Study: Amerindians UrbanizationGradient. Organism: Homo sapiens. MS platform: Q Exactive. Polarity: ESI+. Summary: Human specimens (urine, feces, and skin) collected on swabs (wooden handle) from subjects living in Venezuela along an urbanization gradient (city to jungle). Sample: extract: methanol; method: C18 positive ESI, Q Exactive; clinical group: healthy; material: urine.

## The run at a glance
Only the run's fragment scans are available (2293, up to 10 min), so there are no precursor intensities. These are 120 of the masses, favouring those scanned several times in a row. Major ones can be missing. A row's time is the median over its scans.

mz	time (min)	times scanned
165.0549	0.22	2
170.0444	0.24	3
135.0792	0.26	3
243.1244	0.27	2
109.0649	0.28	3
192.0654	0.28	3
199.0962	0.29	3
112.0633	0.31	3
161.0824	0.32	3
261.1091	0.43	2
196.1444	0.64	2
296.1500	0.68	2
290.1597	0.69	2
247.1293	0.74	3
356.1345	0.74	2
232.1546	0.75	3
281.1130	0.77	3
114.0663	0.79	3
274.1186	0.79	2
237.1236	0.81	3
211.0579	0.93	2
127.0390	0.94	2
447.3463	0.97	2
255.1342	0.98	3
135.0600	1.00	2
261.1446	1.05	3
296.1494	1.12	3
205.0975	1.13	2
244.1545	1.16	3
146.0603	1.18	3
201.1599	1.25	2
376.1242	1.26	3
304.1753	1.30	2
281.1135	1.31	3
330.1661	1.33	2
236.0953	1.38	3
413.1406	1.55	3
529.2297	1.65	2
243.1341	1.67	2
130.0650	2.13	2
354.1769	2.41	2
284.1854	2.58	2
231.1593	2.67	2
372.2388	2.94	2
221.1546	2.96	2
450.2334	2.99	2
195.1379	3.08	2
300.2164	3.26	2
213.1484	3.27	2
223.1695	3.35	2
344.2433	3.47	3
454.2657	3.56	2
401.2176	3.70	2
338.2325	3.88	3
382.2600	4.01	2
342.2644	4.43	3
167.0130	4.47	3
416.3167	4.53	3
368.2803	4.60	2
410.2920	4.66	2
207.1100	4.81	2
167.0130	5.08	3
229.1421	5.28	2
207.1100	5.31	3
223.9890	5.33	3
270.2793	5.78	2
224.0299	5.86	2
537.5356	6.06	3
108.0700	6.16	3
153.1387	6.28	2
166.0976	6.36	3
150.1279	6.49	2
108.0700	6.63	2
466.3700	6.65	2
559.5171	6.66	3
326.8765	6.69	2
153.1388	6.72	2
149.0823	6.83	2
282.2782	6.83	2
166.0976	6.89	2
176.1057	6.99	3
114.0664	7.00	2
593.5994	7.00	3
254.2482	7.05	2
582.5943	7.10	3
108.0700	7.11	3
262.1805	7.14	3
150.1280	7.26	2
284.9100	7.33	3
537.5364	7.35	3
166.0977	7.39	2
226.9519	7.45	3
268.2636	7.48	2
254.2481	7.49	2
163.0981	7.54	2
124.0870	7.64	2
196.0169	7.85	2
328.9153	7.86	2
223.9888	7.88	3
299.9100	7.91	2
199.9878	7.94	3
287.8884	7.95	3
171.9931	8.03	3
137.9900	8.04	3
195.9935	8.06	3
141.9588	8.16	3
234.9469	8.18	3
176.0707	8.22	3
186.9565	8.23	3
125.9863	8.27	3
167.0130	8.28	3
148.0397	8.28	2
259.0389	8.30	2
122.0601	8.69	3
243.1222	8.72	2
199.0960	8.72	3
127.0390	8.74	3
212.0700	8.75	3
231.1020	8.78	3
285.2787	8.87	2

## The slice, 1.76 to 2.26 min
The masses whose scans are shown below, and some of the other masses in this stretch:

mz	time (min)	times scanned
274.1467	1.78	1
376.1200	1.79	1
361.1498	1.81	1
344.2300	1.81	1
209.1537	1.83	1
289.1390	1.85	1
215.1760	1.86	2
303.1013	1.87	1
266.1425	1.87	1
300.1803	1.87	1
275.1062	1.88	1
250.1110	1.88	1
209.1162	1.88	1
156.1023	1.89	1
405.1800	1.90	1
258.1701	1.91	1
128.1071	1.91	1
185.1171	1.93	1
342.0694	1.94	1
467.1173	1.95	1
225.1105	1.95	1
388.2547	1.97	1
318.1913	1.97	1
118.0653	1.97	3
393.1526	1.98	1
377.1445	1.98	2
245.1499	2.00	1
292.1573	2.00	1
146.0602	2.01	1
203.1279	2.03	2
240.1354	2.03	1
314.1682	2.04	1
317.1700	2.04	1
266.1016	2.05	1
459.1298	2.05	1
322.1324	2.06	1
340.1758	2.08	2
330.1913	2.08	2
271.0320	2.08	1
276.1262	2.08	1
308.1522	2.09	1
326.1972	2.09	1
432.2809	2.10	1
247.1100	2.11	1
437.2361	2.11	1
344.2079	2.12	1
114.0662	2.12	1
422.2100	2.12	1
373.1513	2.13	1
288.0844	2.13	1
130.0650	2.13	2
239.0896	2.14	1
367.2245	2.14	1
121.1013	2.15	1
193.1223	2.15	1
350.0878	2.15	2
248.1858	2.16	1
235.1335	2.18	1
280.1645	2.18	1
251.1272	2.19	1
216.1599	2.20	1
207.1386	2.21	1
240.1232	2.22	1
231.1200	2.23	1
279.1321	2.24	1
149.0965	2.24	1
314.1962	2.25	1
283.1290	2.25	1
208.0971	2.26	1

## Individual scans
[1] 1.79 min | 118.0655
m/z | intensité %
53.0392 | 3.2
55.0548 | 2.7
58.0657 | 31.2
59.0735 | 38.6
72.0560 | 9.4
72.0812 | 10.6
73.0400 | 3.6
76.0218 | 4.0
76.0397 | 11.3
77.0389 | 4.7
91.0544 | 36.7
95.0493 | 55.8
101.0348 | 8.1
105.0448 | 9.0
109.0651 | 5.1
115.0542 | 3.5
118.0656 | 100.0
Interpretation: Ion formula C8H8N+; adduct and structure open.

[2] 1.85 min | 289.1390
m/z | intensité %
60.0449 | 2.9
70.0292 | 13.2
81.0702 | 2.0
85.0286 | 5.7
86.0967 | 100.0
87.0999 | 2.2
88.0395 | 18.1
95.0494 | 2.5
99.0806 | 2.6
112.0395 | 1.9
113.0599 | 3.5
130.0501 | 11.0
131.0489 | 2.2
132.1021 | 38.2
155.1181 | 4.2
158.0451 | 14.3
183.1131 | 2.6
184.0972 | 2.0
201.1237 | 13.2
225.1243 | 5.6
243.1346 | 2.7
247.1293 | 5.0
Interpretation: C12H21N2O6+; most likely C12H20N2O6 as [M+H]+. No structure assigned. Confidence 0.98.
Peaks:
- 70.0292: C3H4NO+
- 85.0286: C4H5O2+
- 86.0967: C5H12N+
- 88.0395: C3H6NO2+
- 130.0501: C5H8NO3+
- 132.1021: C6H14NO2+
- 155.1181: C8H15N2O+
- 158.0451: C6H8NO4+
- 201.1237: C9H17N2O3+ loss of C3H4O3
- 225.1243: C11H17N2O3+ loss of CH2O2 + H2O
- 247.1293: C10H19N2O5+ loss of C2H2O

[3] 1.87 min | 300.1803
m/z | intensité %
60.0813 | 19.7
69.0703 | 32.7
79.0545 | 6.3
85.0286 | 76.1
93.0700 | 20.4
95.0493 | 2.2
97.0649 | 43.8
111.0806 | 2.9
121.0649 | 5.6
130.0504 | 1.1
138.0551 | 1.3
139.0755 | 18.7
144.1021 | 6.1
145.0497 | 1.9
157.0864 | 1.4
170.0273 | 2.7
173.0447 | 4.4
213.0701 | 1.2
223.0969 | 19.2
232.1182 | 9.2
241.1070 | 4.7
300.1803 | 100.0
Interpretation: acylcarnitine; CAR 8:2;O; C15H25NO5; [M+H]+.
Peaks:
- 60.0813: C3H10N+
- 69.0703: C5H9+
- 79.0545: C6H7+
- 85.0286: C4H5O2+
- 93.0700: C7H9+
- 97.0649: C6H9O+
- 121.0649: C8H9O+
- 139.0755: C8H11O2+
- 144.1021: C7H14NO2+
- 173.0447: C7H9O5+
- 223.0969: C12H15O4+
- 232.1182: C10H18NO5+ loss of C5H8
- 241.1070: C12H17O5+ loss of C3H9N
- 300.1803: precursor

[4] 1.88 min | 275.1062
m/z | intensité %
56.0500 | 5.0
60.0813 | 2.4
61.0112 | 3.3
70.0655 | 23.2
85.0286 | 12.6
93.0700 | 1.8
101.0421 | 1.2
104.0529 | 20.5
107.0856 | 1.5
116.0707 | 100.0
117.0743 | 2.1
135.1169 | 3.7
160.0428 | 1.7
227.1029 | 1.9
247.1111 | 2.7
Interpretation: C11H19N2O4S+; most likely C11H18N2O4S as [M+H]+. No structure assigned. Confidence 0.99. Likely class: Carboxylic acids and derivatives.
Possible structures for C11H18N2O4S [M+H]+ (probability):
- CSCCC(NC=O)C(=O)N1CCCC1C(=O)O (in silico) 0.23
- something else 0.77
Peaks:
- 56.0500: C3H6N+
- 70.0655: C4H8N+
- 85.0286: C4H5O2+
- 104.0529: C4H10NS+
- 116.0707: C5H10NO2+

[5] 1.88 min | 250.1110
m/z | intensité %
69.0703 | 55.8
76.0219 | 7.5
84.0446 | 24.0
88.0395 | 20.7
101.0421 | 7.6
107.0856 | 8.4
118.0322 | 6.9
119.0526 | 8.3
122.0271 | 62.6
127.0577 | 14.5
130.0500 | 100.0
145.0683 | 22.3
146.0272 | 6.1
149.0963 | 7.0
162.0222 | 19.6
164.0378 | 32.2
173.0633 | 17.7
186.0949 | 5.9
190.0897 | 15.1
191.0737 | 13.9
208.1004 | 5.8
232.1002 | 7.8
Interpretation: C10H20NO4S+; most likely C10H19NO4S as [M+H]+. No structure assigned. Confidence 0.99.
Possible structures for C10H19NO4S [M+H]+ (probability):
- CCCC(O)CSCC(NC(C)=O)C(=O)O (in silico) 0.15
- CC(=O)NC(CSCCC(C)(C)O)C(=O)O 0.04
- something else 0.81
Peaks:
- 69.0703: C5H9+
- 76.0219: C2H6NS+
- 84.0446: C4H6NO+
- 88.0395: C3H6NO2+
- 101.0421: C5H9S+
- 107.0856: C8H11+
- 118.0322: C4H8NOS+
- 119.0526: C5H11OS+
- 122.0271: C3H8NO2S+
- 127.0577: C7H11S+
- 130.0500: C5H8NO3+
- 145.0683: C7H13OS+
- 146.0272: C5H8NO2S+
- 149.0963: C10H13O+
- 162.0222: C5H8NO3S+ loss of C5H12O
- 164.0378: C5H10NO3S+ loss of C5H10O
- 173.0633: C8H13O2S+ loss of C2H7NO2
- 186.0949: C9H16NOS+ loss of CH2O2 + H2O
- 190.0897: C8H16NO2S+ loss of C2H4O2
- 191.0737: C8H15O3S+ loss of C2H5NO
- 208.1004: C8H18NO3S+ loss of C2H2O
- 232.1002: C10H18NO3S+ loss of H2O

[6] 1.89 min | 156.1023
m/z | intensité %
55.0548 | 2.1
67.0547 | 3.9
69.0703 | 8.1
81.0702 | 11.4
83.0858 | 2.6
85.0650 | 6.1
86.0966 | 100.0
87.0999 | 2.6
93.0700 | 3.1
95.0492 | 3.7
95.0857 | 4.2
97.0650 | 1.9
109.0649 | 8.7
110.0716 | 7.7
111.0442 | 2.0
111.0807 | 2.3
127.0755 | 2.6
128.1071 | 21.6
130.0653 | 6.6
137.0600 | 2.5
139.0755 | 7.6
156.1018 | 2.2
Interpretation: Ion formula C8H14NO2+; adduct and structure open. Confidence 1.00.
Possible structures (probability):
- N-Acetyl-allo-isoleucine, CCC(C)C(NC(C)=O)C(=O)O as [M+H-H2O]+ 0.12
- 4-butyl-2-methyl-4H-1,3-oxazol-5-one, CCCCC1N=C(C)OC1=O as [M+H]+ 0.07
- N-acetyl-l-leucine, CC(=O)NC(CC(C)C)C(=O)O as [M+H-H2O]+ 0.06
- 4-[(2S)-butan-2-yl]-2-methyl-4H-1,3-oxazol-5-one, CCC(C)C1N=C(C)OC1=O as [M+H]+ 0.05
- 2-methyl-4-(2-methylpropyl)-4H-1,3-oxazol-5-one, CC1=NC(CC(C)C)C(=O)O1 as [M+H]+ 0.04
- something else 0.66
Peaks:
- 69.0703: C5H9+ loss of C3H5NO2
- 81.0702: C6H9+ loss of C2H5NO2
- 85.0650: C5H9O+ loss of C3H5NO
- 86.0966: C5H12N+ loss of C3H2O2
- 95.0857: C7H11+ loss of CH3NO2
- 109.0649: C7H9O+ loss of CH5NO
- 128.1071: C7H14NO+ loss of CO
- 139.0755: C8H11O2+ loss of NH3
- 156.1018: precursor

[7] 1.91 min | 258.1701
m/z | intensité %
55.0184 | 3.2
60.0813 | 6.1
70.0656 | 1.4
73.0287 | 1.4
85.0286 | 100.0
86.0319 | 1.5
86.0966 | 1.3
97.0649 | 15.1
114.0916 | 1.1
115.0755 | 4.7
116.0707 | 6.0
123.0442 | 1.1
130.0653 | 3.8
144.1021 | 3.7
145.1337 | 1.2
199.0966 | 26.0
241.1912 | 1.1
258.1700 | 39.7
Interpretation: Fragments are those of a acylcarnitine. Mass fits CAR 6:1, C13H23NO4, as [M+H]+. The chain is known only by its carbons and double bonds.
Peaks:
- 60.0813: C3H10N+
- 85.0286: C4H5O2+
- 97.0649: C6H9O+
- 115.0755: C6H11O2+
- 116.0707: C5H10NO2+
- 199.0966: C10H15O4+ loss of C3H9N
- 258.1700: precursor

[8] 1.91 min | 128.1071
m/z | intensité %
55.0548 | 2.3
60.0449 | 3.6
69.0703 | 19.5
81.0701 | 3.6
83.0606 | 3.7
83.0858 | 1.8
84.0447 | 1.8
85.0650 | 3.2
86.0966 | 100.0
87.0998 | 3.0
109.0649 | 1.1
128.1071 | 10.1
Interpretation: Ion formula C7H14NO+; adduct and structure open. Confidence 0.99.
Possible structures for C7H13NO [M+H]+ (probability):
- N-pent-4-enylacetamide, C=CCCCNC(C)=O 0.16
- N-[(E)-pent-2-en-2-yl]acetamide, CCC=C(C)NC(C)=O 0.03
- something else 0.81
Peaks:
- 69.0703: C5H9+ loss of C2H5NO
- 86.0966: C5H12N+ loss of C2H2O
- 128.1071: precursor

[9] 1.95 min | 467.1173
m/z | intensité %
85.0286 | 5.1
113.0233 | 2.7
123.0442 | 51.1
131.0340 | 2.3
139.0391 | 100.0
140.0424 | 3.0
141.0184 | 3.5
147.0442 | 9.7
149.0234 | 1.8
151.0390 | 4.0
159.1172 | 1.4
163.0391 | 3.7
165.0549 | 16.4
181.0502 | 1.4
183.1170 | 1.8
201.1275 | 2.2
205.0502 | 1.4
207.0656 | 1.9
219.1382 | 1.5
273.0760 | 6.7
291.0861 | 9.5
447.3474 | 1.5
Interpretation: [M+H]+ of C21H22O12; a weak lead is Epicatechin-7-glucuronide, O=C(O)C1OC(Oc2cc(O)c3c(c2)OC(c2ccc(O)c(O)c2)C(O)C3)C(O)C(O)C1O or something close to it. Confidence 0.51. Likely class: Flavonoids.
Peaks:
- 85.0286: C4H5O2+
- 123.0442: C7H7O2+
- 139.0391: C7H7O3+
- 147.0442: C9H7O2+
- 165.0549: C9H9O3+
- 273.0760: C15H13O5+
- 291.0861: C15H15O6+

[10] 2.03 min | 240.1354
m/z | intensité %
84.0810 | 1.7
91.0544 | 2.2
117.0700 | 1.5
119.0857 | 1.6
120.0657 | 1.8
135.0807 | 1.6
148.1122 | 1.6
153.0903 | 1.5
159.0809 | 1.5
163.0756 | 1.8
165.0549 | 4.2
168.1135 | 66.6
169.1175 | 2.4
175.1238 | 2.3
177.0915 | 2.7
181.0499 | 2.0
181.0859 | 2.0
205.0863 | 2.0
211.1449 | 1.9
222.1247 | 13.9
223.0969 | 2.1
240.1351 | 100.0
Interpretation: Tentative formulas, best first: C11H18N3O3+, score 0.11. Neutral losses: H2O to 222.1247.

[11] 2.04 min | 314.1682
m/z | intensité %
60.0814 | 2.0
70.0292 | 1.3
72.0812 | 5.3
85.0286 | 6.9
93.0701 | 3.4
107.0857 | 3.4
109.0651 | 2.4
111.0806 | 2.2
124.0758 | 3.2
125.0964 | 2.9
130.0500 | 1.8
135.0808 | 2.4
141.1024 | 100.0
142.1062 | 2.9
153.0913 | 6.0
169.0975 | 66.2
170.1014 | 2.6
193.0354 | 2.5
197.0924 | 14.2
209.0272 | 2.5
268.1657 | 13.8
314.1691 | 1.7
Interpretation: Low-mass fragments fit 85.0286 C4H5O2+, 72.0812 C4H10N+.

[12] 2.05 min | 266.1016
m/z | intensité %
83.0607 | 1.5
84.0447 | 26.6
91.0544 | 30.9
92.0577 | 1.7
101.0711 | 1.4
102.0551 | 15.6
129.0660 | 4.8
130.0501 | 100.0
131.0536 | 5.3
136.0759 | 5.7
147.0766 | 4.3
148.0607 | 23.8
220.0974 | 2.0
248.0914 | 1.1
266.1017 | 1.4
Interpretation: Putatively N-Phenylacetylglutamic acid (C13H15NO5, [M+H]+): O=C(O)CCC(NC(=O)Cc1ccccc1)C(=O)O.
Peaks:
- 84.0447: C4H6NO+
- 91.0544: C7H7+ benzyl/tropylium
- 102.0551: C4H8NO2+
- 130.0501: C5H8NO3+
- 148.0607: C5H10NO4+ from *NC(CCC(=O)O)C(=O)O
- 220.0974: C12H14NO3+ loss of CH2O2
- 266.1017: precursor

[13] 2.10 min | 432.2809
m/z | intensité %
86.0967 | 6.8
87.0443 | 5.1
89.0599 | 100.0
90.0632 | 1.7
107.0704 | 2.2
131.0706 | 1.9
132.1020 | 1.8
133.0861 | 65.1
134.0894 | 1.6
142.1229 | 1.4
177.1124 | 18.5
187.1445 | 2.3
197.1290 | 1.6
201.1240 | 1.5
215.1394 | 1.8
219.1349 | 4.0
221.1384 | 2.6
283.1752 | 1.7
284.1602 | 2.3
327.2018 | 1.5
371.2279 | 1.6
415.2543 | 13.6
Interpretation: Likely Nonaethylene glycol, OCCOCCOCCOCCOCCOCCOCCOCCOCCO (C18H38O10, [M+NH4]+). Confidence 0.87.
Possible structures for C18H38O10 [M+NH4]+ (probability):
- Nonaethylene glycol, OCCOCCOCCOCCOCCOCCOCCOCCOCCO 0.87
- something else 0.13
Peaks:
- 87.0443: C4H7O2+
- 89.0599: C4H9O2+ from *CCOCCO
- 133.0861: C6H13O3+ from *CCOCCOCCO
- 177.1124: C8H17O4+ from *CCOCCOCCOCCO
- 415.2543: C18H39O10+ loss of NH3

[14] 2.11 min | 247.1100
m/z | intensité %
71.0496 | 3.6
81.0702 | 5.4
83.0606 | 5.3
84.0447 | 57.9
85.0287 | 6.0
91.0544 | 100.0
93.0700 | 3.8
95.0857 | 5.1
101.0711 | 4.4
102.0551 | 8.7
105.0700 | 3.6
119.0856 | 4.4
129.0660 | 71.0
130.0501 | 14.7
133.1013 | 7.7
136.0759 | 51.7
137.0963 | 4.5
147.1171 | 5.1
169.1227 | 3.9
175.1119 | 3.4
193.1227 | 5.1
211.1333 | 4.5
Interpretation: C13H15N2O3+; most likely C13H14N2O3 as [M+H]+. No structure assigned. Confidence 0.83.
Peaks:
- 81.0702: C6H9+
- 83.0606: C4H7N2+
- 84.0447: C4H6NO+
- 85.0287: C4H5O2+
- 91.0544: C7H7+
- 95.0857: C7H11+
- 101.0711: C4H9N2O+
- 102.0551: C4H8NO2+
- 119.0856: C9H11+
- 129.0660: C5H9N2O2+
- 130.0501: C5H8NO3+
- 133.1013: C10H13+
- 136.0759: C8H10NO+
- 137.0963: C9H13O+
- 147.1171: C11H15+ loss of C2N2O3

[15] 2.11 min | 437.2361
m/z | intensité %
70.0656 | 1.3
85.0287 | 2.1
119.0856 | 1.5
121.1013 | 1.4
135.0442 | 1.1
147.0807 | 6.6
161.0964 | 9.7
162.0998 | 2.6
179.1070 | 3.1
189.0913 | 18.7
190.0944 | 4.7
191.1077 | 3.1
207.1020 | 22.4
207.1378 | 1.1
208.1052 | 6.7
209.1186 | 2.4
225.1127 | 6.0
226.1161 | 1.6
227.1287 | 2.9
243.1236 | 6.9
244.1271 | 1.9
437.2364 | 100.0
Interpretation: Elutes with scan 13, and together they fit one molecule, C18H38O10, as [M+NH4]+ there and [M+Na]+ here. Likely Nonaethylene glycol, OCCOCCOCCOCCOCCOCCOCCOCCOCCO (C18H38O10, [M+Na]+). This ion alone may not settle the call. Confidence 0.82.
Peaks:
- 85.0287: C4H5O2+
- 119.0856: C9H11+
- 121.1013: C9H13+
- 135.0442: C8H7O2+
- 147.0807: C10H11O+
- 161.0964: C11H13O+
- 179.1070: C11H15O2+
- 189.0913: C12H13O2+
- 191.1077: C12H15O2+
- 207.1020: C12H15O3+
- 207.1378: C13H19O2+
- 209.1186: C12H17O3+
- 225.1127: C12H17O4+
- 227.1287: C12H19O4+
- 437.2364: precursor

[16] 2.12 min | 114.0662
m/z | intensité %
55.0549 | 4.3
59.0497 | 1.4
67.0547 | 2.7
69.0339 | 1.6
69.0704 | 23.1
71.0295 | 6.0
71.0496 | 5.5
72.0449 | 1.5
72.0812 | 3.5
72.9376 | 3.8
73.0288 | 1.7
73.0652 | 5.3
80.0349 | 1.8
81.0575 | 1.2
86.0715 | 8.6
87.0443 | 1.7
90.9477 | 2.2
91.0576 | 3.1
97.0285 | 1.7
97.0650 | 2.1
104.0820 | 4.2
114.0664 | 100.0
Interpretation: Tentative composition C4H8N3O+. This spectrum alone may not be enough to confirm it.

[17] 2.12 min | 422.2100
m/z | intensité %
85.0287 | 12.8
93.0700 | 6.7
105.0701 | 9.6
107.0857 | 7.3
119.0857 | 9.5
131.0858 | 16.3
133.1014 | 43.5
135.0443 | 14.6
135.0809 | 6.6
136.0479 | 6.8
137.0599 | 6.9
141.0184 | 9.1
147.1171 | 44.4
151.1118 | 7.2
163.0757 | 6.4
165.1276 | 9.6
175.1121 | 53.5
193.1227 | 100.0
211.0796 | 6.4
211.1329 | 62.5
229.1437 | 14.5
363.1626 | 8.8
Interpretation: Tentative formulas, best first: C21H32N3O4S+, score 0.08. Low-mass fragments fit 147.1171 C11H15+, 135.0809 C9H11O+, 133.1014 C10H13+, 131.0858 C10H11+, 119.0857 C9H11+, 107.0857 C8H11+, 105.0701 C8H9+, 93.0700 C7H9+, 85.0287 C4H5O2+.

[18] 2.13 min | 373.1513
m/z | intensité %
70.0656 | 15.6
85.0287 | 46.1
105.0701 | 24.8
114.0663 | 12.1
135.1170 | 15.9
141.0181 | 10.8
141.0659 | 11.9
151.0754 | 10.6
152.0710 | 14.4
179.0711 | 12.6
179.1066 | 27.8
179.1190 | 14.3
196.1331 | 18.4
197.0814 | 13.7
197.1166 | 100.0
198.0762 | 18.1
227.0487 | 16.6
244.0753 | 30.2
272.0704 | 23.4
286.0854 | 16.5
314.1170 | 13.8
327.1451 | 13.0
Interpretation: Tentative formulas, best first: C18H21N4O5+, score 0.67. Top candidate: [M+H]+ of C18H20N4O5. Under C18H21N4O5+: assigned ions: 327.1451 C17H19N4O3+, 244.0753 C17H10NO+, 198.0762 C9H12NO4+, 197.1166 C11H17O3+, 179.1190 C10H15N2O+, 179.1066 C11H15O2+, 179.0711 C10H11O3+, 152.0710 C8H10NO2+, 151.0754 C9H11O2+, 141.0659 C6H9N2O2+, 141.0181 C6H5O4+, 135.1170 C10H15+, 114.0663 C4H8N3O+, 105.0701 C8H9+, 85.0287 C4H5O2+, 70.0656 C4H8N+. Neutral losses: CH2O2 to 327.1451.

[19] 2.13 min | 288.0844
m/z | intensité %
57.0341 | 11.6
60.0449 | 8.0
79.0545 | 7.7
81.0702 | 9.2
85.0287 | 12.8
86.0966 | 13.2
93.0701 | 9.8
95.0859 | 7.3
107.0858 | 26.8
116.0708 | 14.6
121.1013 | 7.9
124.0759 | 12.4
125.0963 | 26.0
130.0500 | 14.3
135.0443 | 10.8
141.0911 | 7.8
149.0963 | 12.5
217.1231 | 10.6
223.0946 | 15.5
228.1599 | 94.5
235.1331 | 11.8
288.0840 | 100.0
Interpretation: Elutes with scan 12, and together they fit one molecule, C13H15NO5, as [M+H]+ there and [M+Na]+ here. Going by this scan only: Low-mass fragments fit 130.0500 C5H8NO3+, 125.0963 C8H13O+, 124.0759 C7H10NO+, 121.1013 C9H13+, 116.0708 C5H10NO2+, 107.0858 C8H11+, 95.0859 C7H11+, 93.0701 C7H9+, 86.0966 C5H12N+, 85.0287 C4H5O2+, 81.0702 C6H9+, 79.0545 C6H7+, 60.0449 C2H6NO+, 57.0341 C3H5O+.

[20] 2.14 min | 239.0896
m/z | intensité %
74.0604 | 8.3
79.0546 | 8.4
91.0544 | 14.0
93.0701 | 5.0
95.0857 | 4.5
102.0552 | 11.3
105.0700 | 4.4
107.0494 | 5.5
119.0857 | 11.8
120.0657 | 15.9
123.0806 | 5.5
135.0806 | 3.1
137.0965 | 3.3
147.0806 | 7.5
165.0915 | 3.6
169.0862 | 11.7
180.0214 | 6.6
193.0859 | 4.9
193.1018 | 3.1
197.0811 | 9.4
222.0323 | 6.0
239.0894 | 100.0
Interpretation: C10H16NaO5+; most likely C10H16O5 as [M+Na]+. No structure assigned. This ion alone may not settle the call. Confidence 0.81.
Peaks:
- 79.0546: C6H7+
- 91.0544: C7H7+
- 93.0701: C7H9+
- 95.0857: C7H11+
- 105.0700: C8H9+
- 107.0494: C7H7O+
- 119.0857: C9H11+
- 123.0806: C8H11O+
- 135.0806: C9H11O+
- 137.0965: C9H13O+
- 147.0806: C10H11O+
- 165.0915: C10H13O2+
- 169.0862: C9H13O3+ loss of CH3NaO2
- 197.0811: C10H13O4+
- 239.0894: precursor

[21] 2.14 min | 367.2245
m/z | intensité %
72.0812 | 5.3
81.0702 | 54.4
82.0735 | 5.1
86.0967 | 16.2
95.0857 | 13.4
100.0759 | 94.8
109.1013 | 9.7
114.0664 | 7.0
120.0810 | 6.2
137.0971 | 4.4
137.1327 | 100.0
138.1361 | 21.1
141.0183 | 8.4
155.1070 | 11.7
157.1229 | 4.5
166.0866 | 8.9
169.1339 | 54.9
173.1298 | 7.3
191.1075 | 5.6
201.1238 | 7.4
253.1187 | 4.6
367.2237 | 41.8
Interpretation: Tentative formulas, best first: C19H31N2O5+, score 0.08. Low-mass fragments fit 155.1070 C9H15O2+, 137.1327 C10H17+, 120.0810 C8H10N+, 109.1013 C8H13+, 100.0759 C5H10NO+, 95.0857 C7H11+, 86.0967 C5H12N+, 81.0702 C6H9+, 72.0812 C4H10N+. Commonly read as 86.0967 (leucine or isoleucine immonium), though other structures fit.

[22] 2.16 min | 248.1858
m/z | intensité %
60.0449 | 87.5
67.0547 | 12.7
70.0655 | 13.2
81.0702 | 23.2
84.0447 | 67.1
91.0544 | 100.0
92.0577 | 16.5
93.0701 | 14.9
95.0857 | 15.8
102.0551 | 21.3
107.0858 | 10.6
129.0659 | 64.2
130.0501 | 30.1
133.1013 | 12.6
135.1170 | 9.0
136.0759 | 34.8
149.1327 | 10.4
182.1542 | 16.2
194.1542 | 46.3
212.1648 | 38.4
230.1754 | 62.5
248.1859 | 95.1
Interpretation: Tentatively the lipid SPB 12:1;O4 (C12H25NO4, [M+H]+). Confidence 0.56.
Peaks:
- 60.0449: C2H6NO+
- 67.0547: C5H7+
- 70.0655: C4H8N+
- 81.0702: C6H9+
- 84.0447: C4H6NO+
- 91.0544: C7H7+
- 93.0701: C7H9+
- 95.0857: C7H11+
- 102.0551: C4H8NO2+
- 107.0858: C8H11+
- 130.0501: C5H8NO3+
- 133.1013: C10H13+
- 135.1170: C10H15+
- 136.0759: C8H10NO+
- 149.1327: C11H17+
- 182.1542: C11H20NO+
- 194.1542: C12H20NO+ loss of 3 H2O
- 212.1648: C12H22NO2+ loss of 2 H2O
- 230.1754: C12H24NO3+ loss of H2O
- 248.1859: precursor

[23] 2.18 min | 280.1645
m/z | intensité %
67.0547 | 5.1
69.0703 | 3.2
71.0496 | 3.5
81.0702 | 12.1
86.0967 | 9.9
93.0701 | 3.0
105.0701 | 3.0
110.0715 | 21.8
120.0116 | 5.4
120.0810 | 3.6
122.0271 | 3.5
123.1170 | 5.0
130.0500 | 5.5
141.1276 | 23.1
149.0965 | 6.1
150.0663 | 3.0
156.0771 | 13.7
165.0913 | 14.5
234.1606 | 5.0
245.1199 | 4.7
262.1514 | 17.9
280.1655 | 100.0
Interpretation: C14H22N3O3+; most likely C14H21N3O3 as [M+H]+. No structure assigned. This scan alone may not settle the call. Confidence 0.74.
Peaks:
- 67.0547: C5H7+
- 69.0703: C5H9+
- 71.0496: C4H7O+
- 81.0702: C6H9+
- 86.0967: C5H12N+
- 93.0701: C7H9+
- 105.0701: C8H9+
- 110.0715: C5H8N3+
- 120.0810: C8H10N+
- 123.1170: C9H15+
- 130.0500: C5H8NO3+
- 141.1276: C9H17O+
- 149.0965: C10H13O+
- 150.0663: C7H8N3O+
- 156.0771: C6H10N3O2+
- 165.0913: C10H13O2+
- 234.1606: C13H20N3O+ loss of CH2O2
- 280.1655: precursor

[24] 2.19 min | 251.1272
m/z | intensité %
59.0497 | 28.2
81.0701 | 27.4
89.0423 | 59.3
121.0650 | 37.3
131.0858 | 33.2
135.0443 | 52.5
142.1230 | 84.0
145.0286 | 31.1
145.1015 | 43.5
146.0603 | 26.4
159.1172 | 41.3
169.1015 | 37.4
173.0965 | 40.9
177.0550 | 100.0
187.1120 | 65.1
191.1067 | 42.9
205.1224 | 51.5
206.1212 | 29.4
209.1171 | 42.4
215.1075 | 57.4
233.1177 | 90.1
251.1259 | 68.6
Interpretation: Neutral losses: H2O to 233.1177, CH2O2 to 205.1224, C2H4O2 to 191.1067, CH2O2 + H2O to 187.1120. Low-mass fragments fit 159.1172 C12H15+, 145.1015 C11H13+, 142.1230 C8H16NO+, 131.0858 C10H11+, 81.0701 C6H9+, 59.0497 C3H7O+.

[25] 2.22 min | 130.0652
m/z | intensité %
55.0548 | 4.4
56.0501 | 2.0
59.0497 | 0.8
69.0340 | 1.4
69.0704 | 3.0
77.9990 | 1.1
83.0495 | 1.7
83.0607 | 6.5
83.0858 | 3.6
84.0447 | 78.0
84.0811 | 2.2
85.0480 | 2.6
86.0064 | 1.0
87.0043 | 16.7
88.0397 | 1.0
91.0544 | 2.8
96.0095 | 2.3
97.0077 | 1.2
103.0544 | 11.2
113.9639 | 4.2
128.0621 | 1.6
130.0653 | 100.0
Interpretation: Tentative composition C9H8N+. May be an in-source fragment.

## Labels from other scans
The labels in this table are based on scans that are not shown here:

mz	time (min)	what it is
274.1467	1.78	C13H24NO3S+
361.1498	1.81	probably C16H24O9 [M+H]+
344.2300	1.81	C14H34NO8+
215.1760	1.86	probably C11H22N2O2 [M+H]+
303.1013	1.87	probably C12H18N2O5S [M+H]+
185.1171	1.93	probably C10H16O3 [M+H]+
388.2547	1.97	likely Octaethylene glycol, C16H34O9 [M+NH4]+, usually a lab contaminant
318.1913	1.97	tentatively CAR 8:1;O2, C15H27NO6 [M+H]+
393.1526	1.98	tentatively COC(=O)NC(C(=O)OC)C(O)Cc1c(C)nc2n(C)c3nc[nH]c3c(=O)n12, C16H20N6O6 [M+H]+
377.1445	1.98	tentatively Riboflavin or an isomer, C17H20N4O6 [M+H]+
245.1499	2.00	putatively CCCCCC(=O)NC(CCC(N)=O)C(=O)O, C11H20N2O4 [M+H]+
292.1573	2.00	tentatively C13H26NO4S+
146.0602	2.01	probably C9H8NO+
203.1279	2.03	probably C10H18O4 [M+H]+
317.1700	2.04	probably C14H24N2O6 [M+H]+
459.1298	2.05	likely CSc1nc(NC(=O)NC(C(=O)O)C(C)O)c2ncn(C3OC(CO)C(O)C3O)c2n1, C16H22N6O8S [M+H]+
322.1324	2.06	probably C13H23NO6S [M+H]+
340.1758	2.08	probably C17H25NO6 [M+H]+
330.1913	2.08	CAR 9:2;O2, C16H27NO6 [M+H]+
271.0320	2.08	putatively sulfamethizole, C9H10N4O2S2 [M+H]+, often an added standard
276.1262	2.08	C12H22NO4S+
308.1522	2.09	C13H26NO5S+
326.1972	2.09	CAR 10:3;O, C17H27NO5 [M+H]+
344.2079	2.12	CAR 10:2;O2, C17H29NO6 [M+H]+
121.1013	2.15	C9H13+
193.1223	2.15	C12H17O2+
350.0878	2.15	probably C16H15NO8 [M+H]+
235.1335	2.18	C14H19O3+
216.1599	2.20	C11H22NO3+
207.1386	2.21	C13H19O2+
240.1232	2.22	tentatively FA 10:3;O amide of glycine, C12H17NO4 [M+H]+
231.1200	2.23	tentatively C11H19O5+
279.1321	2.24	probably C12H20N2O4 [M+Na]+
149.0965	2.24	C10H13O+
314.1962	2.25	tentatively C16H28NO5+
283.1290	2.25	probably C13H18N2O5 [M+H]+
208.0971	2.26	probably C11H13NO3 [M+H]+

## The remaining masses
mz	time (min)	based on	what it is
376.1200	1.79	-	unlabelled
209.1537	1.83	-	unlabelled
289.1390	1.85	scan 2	probably C12H20N2O6 [M+H]+
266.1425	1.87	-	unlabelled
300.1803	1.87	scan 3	CAR 8:2;O, C15H25NO5 [M+H]+
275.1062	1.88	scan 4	probably C11H18N2O4S [M+H]+
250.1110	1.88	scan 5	probably C10H19NO4S [M+H]+
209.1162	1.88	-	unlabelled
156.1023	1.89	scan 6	C8H14NO2+
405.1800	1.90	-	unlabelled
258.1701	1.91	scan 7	CAR 6:1, C13H23NO4 [M+H]+
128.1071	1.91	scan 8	C7H14NO+
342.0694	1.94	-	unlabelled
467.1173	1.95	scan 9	tentatively Epicatechin-7-glucuronide or an isomer, C21H22O12 [M+H]+
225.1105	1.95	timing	probably [M+Na]+ of the molecule that gives 203.1279 (C10H18O4)
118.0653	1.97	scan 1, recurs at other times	probably C8H8N+ (perhaps background, or a peak's tail)
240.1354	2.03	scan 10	unlabelled
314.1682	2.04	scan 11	unlabelled
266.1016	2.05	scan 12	putatively N-Phenylacetylglutamic acid, C13H15NO5 [M+H]+
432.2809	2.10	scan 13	likely Nonaethylene glycol, C18H38O10 [M+NH4]+, usually a lab contaminant
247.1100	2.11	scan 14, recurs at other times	probably C13H14N2O3 [M+H]+ (perhaps background, or a peak's tail)
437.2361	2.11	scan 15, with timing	probably [M+Na]+ of the molecule that gives 432.2809 (likely Nonaethylene glycol), usually a lab contaminant
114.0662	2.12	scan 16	tentatively C4H8N3O+
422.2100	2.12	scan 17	unlabelled
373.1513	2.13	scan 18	unlabelled
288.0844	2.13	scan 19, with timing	probably [M+Na]+ of the molecule that gives 266.1016 (putatively N-Phenylacetylglutamic acid)
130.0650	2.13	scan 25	tentatively C9H8N+
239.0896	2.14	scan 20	probably C10H16O5 [M+Na]+
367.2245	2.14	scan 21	unlabelled
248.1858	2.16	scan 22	tentatively SPB 12:1;O4, C12H25NO4 [M+H]+
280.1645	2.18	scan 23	probably C14H21N3O3 [M+H]+
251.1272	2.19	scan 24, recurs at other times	unlabelled (perhaps background, or a peak's tail)

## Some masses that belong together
- At 2.03 min, 2 masses probably come from one molecule, C10H18O4: 203.1279 [M+H]+ and 225.1105 [M+Na]+.
- At 2.05 min, 2 masses probably come from one molecule, putatively N-Phenylacetylglutamic acid (C13H15NO5): 266.1016 [M+H]+ and 288.0844 [M+Na]+.
- At 2.10 min, 2 masses probably come from one molecule, likely Nonaethylene glycol (C18H38O10), usually a lab contaminant: 432.2809 [M+NH4]+ and 437.2361 [M+Na]+.